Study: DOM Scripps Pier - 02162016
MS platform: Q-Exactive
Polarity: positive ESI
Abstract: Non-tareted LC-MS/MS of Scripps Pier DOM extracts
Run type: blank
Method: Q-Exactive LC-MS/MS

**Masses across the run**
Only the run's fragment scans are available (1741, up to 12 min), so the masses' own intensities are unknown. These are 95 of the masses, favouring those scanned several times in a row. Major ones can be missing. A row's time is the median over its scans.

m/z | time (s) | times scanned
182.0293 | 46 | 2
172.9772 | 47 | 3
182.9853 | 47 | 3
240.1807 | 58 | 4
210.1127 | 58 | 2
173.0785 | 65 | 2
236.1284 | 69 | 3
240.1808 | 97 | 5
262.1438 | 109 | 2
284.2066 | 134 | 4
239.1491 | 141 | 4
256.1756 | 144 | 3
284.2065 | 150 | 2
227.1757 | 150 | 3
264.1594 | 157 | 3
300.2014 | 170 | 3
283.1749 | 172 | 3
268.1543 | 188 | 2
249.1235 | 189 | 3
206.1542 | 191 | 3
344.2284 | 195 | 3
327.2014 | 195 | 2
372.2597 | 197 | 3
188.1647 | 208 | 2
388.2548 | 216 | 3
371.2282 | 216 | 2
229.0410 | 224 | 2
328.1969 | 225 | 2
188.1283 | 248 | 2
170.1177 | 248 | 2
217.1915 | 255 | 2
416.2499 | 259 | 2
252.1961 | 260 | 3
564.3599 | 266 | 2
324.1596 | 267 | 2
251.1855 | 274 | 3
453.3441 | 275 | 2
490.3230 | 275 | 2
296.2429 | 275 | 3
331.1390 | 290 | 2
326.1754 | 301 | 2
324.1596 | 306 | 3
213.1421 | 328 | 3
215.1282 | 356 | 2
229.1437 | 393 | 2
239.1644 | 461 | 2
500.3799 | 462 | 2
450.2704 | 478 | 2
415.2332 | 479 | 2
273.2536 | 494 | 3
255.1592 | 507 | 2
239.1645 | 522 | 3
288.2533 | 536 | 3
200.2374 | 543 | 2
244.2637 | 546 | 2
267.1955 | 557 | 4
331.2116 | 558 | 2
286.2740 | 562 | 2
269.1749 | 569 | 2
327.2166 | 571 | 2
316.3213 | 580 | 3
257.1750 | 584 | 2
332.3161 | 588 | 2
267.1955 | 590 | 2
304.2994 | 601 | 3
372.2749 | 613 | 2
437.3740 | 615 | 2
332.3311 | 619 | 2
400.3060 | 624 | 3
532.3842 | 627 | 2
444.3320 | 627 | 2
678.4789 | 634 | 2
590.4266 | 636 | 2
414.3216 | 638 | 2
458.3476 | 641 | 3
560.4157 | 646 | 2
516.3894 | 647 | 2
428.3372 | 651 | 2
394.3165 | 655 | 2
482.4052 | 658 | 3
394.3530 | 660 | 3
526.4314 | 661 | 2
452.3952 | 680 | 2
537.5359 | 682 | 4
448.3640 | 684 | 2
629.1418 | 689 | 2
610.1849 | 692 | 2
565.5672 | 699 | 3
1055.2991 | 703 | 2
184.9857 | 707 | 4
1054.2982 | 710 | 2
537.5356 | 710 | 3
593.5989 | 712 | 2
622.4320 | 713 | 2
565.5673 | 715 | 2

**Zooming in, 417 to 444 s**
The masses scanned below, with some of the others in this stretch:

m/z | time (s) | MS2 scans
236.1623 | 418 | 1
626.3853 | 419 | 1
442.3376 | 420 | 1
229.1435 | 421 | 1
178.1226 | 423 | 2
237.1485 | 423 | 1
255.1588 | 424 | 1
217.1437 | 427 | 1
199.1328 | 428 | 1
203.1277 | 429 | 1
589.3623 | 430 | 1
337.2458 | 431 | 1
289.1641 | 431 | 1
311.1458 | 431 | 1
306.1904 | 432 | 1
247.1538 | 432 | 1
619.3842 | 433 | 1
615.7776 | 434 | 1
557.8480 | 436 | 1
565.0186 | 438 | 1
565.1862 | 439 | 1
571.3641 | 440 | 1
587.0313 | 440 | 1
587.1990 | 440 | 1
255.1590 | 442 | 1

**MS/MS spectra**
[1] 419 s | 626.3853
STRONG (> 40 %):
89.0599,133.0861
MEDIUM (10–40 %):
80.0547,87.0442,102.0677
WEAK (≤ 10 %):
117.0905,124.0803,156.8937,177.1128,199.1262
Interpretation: Fragments with one fitting formula: 133.0861 C6H13O3+, 89.0599 C4H9O2+, 87.0442 C4H7O2+.

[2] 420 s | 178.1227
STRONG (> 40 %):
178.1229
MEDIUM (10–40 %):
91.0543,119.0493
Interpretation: Ion formula C11H16NO+; adduct and structure open. (p = 1.00).
Peak assignments: 178.1229: C11H16NO+ precursor; 119.0493: C8H7O+ (C3H9N lost); 91.0543: C7H7+ (C4H9NO lost)

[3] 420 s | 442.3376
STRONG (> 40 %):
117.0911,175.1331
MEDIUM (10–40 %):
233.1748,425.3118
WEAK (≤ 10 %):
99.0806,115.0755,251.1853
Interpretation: Likely PPG (7), CC(O)COC(C)COC(C)COC(C)COC(C)COC(C)COC(C)CO (C21H44O8, [M+NH4]+). (p = 0.76). Class: Organooxygen compounds.
Possible structures for C21H44O8 [M+NH4]+ (probability): PPG (7), CC(O)COC(C)COC(C)COC(C)COC(C)COC(C)COC(C)CO (0.76); CC(O)COCC(C)OCC(C)OCC(C)OCC(C)OCC(C)OCC(C)O (0.04); none of these (0.20)
Peak assignments: 425.3118: C21H45O8+ (NH3 lost); 251.1853: C12H27O5+; 233.1748: C12H25O4+; 175.1331: C9H19O3+; 117.0911: C6H13O2+; 115.0755: C6H11O2+; 99.0806: C6H11O+

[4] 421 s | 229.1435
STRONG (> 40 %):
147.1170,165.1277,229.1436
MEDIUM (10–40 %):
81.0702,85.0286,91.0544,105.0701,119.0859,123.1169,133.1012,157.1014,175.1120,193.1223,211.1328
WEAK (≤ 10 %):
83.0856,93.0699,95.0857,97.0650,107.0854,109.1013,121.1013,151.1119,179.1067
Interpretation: Level 3: C12H20O4 | [M+H]+ | FA 12:2;O2 or isomer.
Peak assignments: 229.1436: C12H21O4+ precursor; 193.1223: C12H17O2+ (2 H2O lost); 175.1120: C12H15O+ (3 H2O lost); 165.1277: C11H17O+ (CH2O2 + H2O lost); 157.1014: C12H13+; 147.1170: C11H15+; 133.1012: C10H13+; 123.1169: C9H15+; 121.1013: C9H13+; 119.0859: C9H11+; 109.1013: C8H13+; 107.0854: C8H11+; 105.0701: C8H9+; 97.0650: C6H9O+; 95.0857: C7H11+; 93.0699: C7H9+; 91.0544: C7H7+; 83.0856: C6H11+; 81.0702: C6H9+

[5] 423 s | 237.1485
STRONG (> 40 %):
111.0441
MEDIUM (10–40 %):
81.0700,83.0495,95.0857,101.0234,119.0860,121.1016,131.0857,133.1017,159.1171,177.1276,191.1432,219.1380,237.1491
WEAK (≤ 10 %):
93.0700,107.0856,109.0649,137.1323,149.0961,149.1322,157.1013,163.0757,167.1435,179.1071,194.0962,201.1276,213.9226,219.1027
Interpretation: Ion formula C14H21O3+; adduct and structure open. (p = 1.00).
Peak assignments: 237.1491: C14H21O3+ precursor; 219.1380: C14H19O2+ (H2O lost); 201.1276: C14H17O+ (2 H2O lost); 191.1432: C13H19O+ (CH2O2 lost); 179.1071: C11H15O2+ (C3H6O lost); 177.1276: C12H17O+ (C2H4O2 lost); 167.1435: C11H19O+ (C3H2O2 lost); 163.0757: C10H11O2+ (C4H10O lost); 159.1171: C12H15+ (C2H6O3 lost); 157.1013: C12H13+; 149.1322: C11H17+ (C3H4O3 lost); 149.0961: C10H13O+ (C4H8O2 lost); 137.1323: C10H17+; 133.1017: C10H13+; 131.0857: C10H11+; 121.1016: C9H13+; 119.0860: C9H11+; 111.0441: C6H7O2+; 107.0856: C8H11+; 101.0234: C4H5O3+; 95.0857: C7H11+; 93.0700: C7H9+; 83.0495: C5H7O+; 81.0700: C6H9+

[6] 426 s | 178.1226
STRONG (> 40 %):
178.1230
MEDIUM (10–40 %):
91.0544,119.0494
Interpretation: Ion formula C11H16NO+; adduct and structure open. (p = 1.00).
Peak assignments: 178.1230: C11H16NO+ precursor; 119.0494: C8H7O+ (C3H9N lost); 91.0544: C7H7+ (C4H9NO lost)

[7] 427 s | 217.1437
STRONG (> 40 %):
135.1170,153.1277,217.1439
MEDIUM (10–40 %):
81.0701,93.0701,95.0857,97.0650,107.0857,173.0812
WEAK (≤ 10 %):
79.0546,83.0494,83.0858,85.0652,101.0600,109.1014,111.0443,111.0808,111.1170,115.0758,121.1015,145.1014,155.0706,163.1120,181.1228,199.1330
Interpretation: Tentatively Undecanedioic acid, O=C(O)CCCCCCCCCC(=O)O or a related isomer (C11H20O4, [M+H]+). (p = 0.59).
Possible structures for C11H20O4 [M+H]+ (probability): Undecanedioic acid, O=C(O)CCCCCCCCCC(=O)O (0.35); none of these (0.65)
Peak assignments: 217.1439: C11H21O4+ precursor; 199.1330: C11H19O3+ (H2O lost); 181.1228: C11H17O2+ (2 H2O lost); 173.0812: C8H13O4+ (C3H8 lost); 163.1120: C11H15O+ (3 H2O lost); 155.0706: C8H11O3+; 153.1277: C10H17O+ (CH2O2 + H2O lost); 145.1014: C11H13+; 135.1170: C10H15+; 121.1015: C9H13+; 111.1170: C8H15+; 111.0808: C7H11O+; 111.0443: C6H7O2+; 109.1014: C8H13+; 107.0857: C8H11+; 101.0600: C5H9O2+; 97.0650: C6H9O+; 95.0857: C7H11+; 93.0701: C7H9+; 83.0858: C6H11+; 83.0494: C5H7O+; 81.0701: C6H9+; 79.0546: C6H7+

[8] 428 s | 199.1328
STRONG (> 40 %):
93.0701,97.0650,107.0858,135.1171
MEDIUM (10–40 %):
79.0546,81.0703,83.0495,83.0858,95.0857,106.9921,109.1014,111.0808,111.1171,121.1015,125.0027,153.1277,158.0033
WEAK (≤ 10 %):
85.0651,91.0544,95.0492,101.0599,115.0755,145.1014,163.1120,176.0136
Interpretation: Appears at about the same time as scan 7, and the two masses fit one molecule, C11H20O4, as [M+H]+ there and [M+H-H2O]+ here. So this ion is probably C11H19O3+.
Peak assignments: 163.1120: C11H15O+ (2 H2O lost); 153.1277: C10H17O+ (CH2O2 lost); 145.1014: C11H13+ (3 H2O lost); 135.1171: C10H15+ (CH2O2 + H2O lost); 121.1015: C9H13+ (C2H6O3 lost); 111.1171: C8H15+ (C3H4O3 lost); 111.0808: C7H11O+ (C4H8O2 lost); 109.1014: C8H13+ (C3H6O3 lost); 107.0858: C8H11+ (C3H8O3 lost); 97.0650: C6H9O+; 95.0857: C7H11+; 93.0701: C7H9+; 91.0544: C7H7+; 85.0651: C5H9O+; 83.0858: C6H11+; 83.0495: C5H7O+; 81.0703: C6H9+; 79.0546: C6H7+

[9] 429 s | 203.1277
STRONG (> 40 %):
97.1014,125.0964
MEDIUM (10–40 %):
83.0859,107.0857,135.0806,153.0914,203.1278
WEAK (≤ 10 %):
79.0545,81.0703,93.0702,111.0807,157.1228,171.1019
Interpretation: Tentatively COC(=O)CCCCCCCC(=O)O or a related isomer (C10H18O4, [M+H]+). (p = 0.52).
Possible structures for C10H18O4 [M+H]+ (probability): COC(=O)CCCCCCCC(=O)O (0.39); Sebacic acid, O=C(O)CCCCCCCCC(=O)O (0.09); none of these (0.52)
Peak assignments: 203.1278: C10H19O4+ precursor; 157.1228: C9H17O2+ (CH2O2 lost); 153.0914: C9H13O2+; 135.0806: C9H11O+; 125.0964: C8H13O+ (C2H6O3 lost); 111.0807: C7H11O+ (C3H8O3 lost); 107.0857: C8H11+; 97.1014: C7H13+; 93.0702: C7H9+; 83.0859: C6H11+; 81.0703: C6H9+; 79.0545: C6H7+

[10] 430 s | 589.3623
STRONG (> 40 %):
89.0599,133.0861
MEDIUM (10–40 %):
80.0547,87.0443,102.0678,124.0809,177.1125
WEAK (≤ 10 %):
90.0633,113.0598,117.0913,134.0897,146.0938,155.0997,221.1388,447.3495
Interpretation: Fragments with one fitting formula: 133.0861 C6H13O3+, 89.0599 C4H9O2+, 87.0443 C4H7O2+.

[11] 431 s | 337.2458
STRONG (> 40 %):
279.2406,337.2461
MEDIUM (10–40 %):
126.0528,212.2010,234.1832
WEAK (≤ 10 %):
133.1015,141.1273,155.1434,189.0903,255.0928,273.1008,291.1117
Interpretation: Likely 2-[3-(decanoylamino)propyl-dimethylazaniumyl]acetate, CCCCCCCCCC(=O)NCCC[N+](C)(C)CC(=O)[O-] (C17H34N2O3, [M+Na]+). (p = 0.72).
Possible structures for C17H34N2O3 [M+Na]+ (probability): 2-[3-(decanoylamino)propyl-dimethylazaniumyl]acetate, CCCCCCCCCC(=O)NCCC[N+](C)(C)CC(=O)[O-] (0.72); none of these (0.28)
Peak assignments: 337.2461: C17H34N2NaO3+ precursor; 279.2406: C15H32N2NaO+ from *[N+](C)(C)CCCNC(=O)CCCCCCCCC; 234.1832: C13H25NNaO+; 212.2010: C13H26NO+ from *CCCNC(=O)CCCCCCCCC; 126.0528: C4H9NNaO2+

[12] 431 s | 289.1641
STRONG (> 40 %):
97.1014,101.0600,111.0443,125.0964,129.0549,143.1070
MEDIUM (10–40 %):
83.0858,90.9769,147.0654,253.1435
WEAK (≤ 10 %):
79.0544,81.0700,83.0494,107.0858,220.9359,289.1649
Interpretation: Ion formula C14H25O6+; adduct and structure open. (p = 0.99).
Peak assignments: 289.1649: C14H25O6+ precursor; 253.1435: C14H21O4+ (2 H2O lost); 147.0654: C6H11O4+; 143.1070: C8H15O2+; 129.0549: C6H9O3+; 125.0964: C8H13O+; 111.0443: C6H7O2+; 107.0858: C8H11+; 101.0600: C5H9O2+; 97.1014: C7H13+; 83.0858: C6H11+; 83.0494: C5H7O+; 81.0700: C6H9+

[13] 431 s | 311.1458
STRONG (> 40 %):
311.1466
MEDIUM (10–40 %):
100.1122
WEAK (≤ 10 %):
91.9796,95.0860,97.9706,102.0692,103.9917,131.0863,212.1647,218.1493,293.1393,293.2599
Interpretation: Ion formula C14H24NaO6+; adduct and structure open. Another ion of the same compound would help confirm this.

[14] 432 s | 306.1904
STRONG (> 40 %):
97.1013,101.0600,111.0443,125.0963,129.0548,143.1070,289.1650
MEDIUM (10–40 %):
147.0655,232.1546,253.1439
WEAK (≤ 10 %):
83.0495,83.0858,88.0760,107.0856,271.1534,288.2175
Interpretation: Ion formula C14H28NO6+; adduct and structure open. (p = 1.00).
Peak assignments: 289.1650: C14H25O6+ (NH3 lost); 271.1534: C14H23O5+ (H2O + NH3 lost); 253.1439: C14H21O4+ (2 H2O + NH3 lost); 232.1546: C11H22NO4+ (C3H6O2 lost); 147.0655: C6H11O4+; 143.1070: C8H15O2+; 129.0548: C6H9O3+; 125.0963: C8H13O+; 111.0443: C6H7O2+; 107.0856: C8H11+; 101.0600: C5H9O2+; 97.1013: C7H13+; 83.0858: C6H11+; 83.0495: C5H7O+

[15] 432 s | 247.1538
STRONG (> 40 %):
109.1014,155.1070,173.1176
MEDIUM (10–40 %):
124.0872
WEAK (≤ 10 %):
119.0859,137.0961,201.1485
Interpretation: Likely formula C12H22O5 ([M+H]+, ion C12H23O5+). (p = 0.92).
Peak assignments: 201.1485: C11H21O3+ (CH2O2 lost); 173.1176: C9H17O3+ (C3H6O2 lost); 155.1070: C9H15O2+ (C3H8O3 lost); 137.0961: C9H13O+; 119.0859: C9H11+; 109.1014: C8H13+

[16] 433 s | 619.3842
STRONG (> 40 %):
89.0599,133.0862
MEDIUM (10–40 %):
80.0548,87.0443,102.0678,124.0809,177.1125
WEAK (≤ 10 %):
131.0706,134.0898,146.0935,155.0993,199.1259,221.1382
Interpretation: Fragments with one fitting formula: 133.0862 C6H13O3+, 89.0599 C4H9O2+, 87.0443 C4H7O2+.

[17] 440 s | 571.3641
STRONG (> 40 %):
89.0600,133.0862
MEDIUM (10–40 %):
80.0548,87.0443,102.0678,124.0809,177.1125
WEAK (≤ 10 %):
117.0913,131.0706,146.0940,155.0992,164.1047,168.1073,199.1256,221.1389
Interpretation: Fragments with one fitting formula: 133.0862 C6H13O3+, 117.0913 C6H13O2+, 89.0600 C4H9O2+, 87.0443 C4H7O2+.

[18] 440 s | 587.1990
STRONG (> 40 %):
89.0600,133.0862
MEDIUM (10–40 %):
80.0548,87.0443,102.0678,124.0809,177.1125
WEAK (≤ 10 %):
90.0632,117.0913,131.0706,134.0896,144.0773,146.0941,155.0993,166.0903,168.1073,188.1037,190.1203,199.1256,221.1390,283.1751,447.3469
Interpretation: Fragments with one fitting formula: 133.0862 C6H13O3+, 89.0600 C4H9O2+, 87.0443 C4H7O2+.

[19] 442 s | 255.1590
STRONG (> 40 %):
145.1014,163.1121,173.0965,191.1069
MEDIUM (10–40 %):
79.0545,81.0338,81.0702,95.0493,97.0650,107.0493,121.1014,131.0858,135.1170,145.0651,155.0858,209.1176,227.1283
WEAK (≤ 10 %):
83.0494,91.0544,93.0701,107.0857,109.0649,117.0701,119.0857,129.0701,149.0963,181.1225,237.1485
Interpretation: Ion formula C14H23O4+; adduct and structure open. (p = 1.00).
Peak assignments: 237.1485: C14H21O3+ (H2O lost); 227.1283: C12H19O4+ (C2H4 lost); 209.1176: C12H17O3+ (C2H6O lost); 191.1069: C12H15O2+; 181.1225: C11H17O2+ (C3H6O2 lost); 173.0965: C12H13O+; 163.1121: C11H15O+ (C3H8O3 lost); 155.0858: C12H11+; 149.0963: C10H13O+; 145.1014: C11H13+; 135.1170: C10H15+; 131.0858: C10H11+; 129.0701: C10H9+; 121.1014: C9H13+; 119.0857: C9H11+; 117.0701: C9H9+; 109.0649: C7H9O+; 107.0857: C8H11+; 107.0493: C7H7O+; 97.0650: C6H9O+; 95.0493: C6H7O+; 93.0701: C7H9+; 91.0544: C7H7+; 83.0494: C5H7O+; 81.0702: C6H9+; 81.0338: C5H5O+; 79.0545: C6H7+

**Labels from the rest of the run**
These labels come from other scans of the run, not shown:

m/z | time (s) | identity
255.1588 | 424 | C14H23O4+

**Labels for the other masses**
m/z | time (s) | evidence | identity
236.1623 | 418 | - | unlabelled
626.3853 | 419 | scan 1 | unlabelled
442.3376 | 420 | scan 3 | likely PPG (7), C21H44O8 [M+NH4]+, usually a lab contaminant
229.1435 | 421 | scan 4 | tentatively FA 12:2;O2 or an isomer, C12H20O4 [M+H]+
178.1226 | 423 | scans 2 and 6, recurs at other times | C11H16NO+ (perhaps background, or a peak's tail)
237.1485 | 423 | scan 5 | C14H21O3+
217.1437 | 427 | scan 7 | tentatively Undecanedioic acid or an isomer, C11H20O4 [M+H]+
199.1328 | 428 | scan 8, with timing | probably [M+H-H2O]+ of the molecule that gives 217.1437 (tentatively Undecanedioic acid or an isomer)
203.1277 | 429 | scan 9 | tentatively COC(=O)CCCCCCCC(=O)O or an isomer, C10H18O4 [M+H]+
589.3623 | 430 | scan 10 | unlabelled
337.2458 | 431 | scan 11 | likely 2-[3-(decanoylamino)propyl-dimethylazaniumyl]acetate, C17H34N2O3 [M+Na]+, usually a lab contaminant
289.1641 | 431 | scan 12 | C14H25O6+
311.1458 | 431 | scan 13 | probably C14H24NaO6+
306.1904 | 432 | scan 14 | C14H28NO6+
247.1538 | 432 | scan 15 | probably C12H22O5 [M+H]+
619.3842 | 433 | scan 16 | unlabelled
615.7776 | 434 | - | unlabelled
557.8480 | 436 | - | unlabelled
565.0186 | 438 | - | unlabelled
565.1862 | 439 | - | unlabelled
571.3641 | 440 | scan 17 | unlabelled
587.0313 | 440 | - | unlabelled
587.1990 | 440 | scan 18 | unlabelled
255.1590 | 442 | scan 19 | C14H23O4+

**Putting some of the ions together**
- At 427 s, 2 masses probably come from one molecule, tentatively Undecanedioic acid or an isomer (C11H20O4): 217.1437 [M+H]+ and 199.1328 [M+H-H2O]+.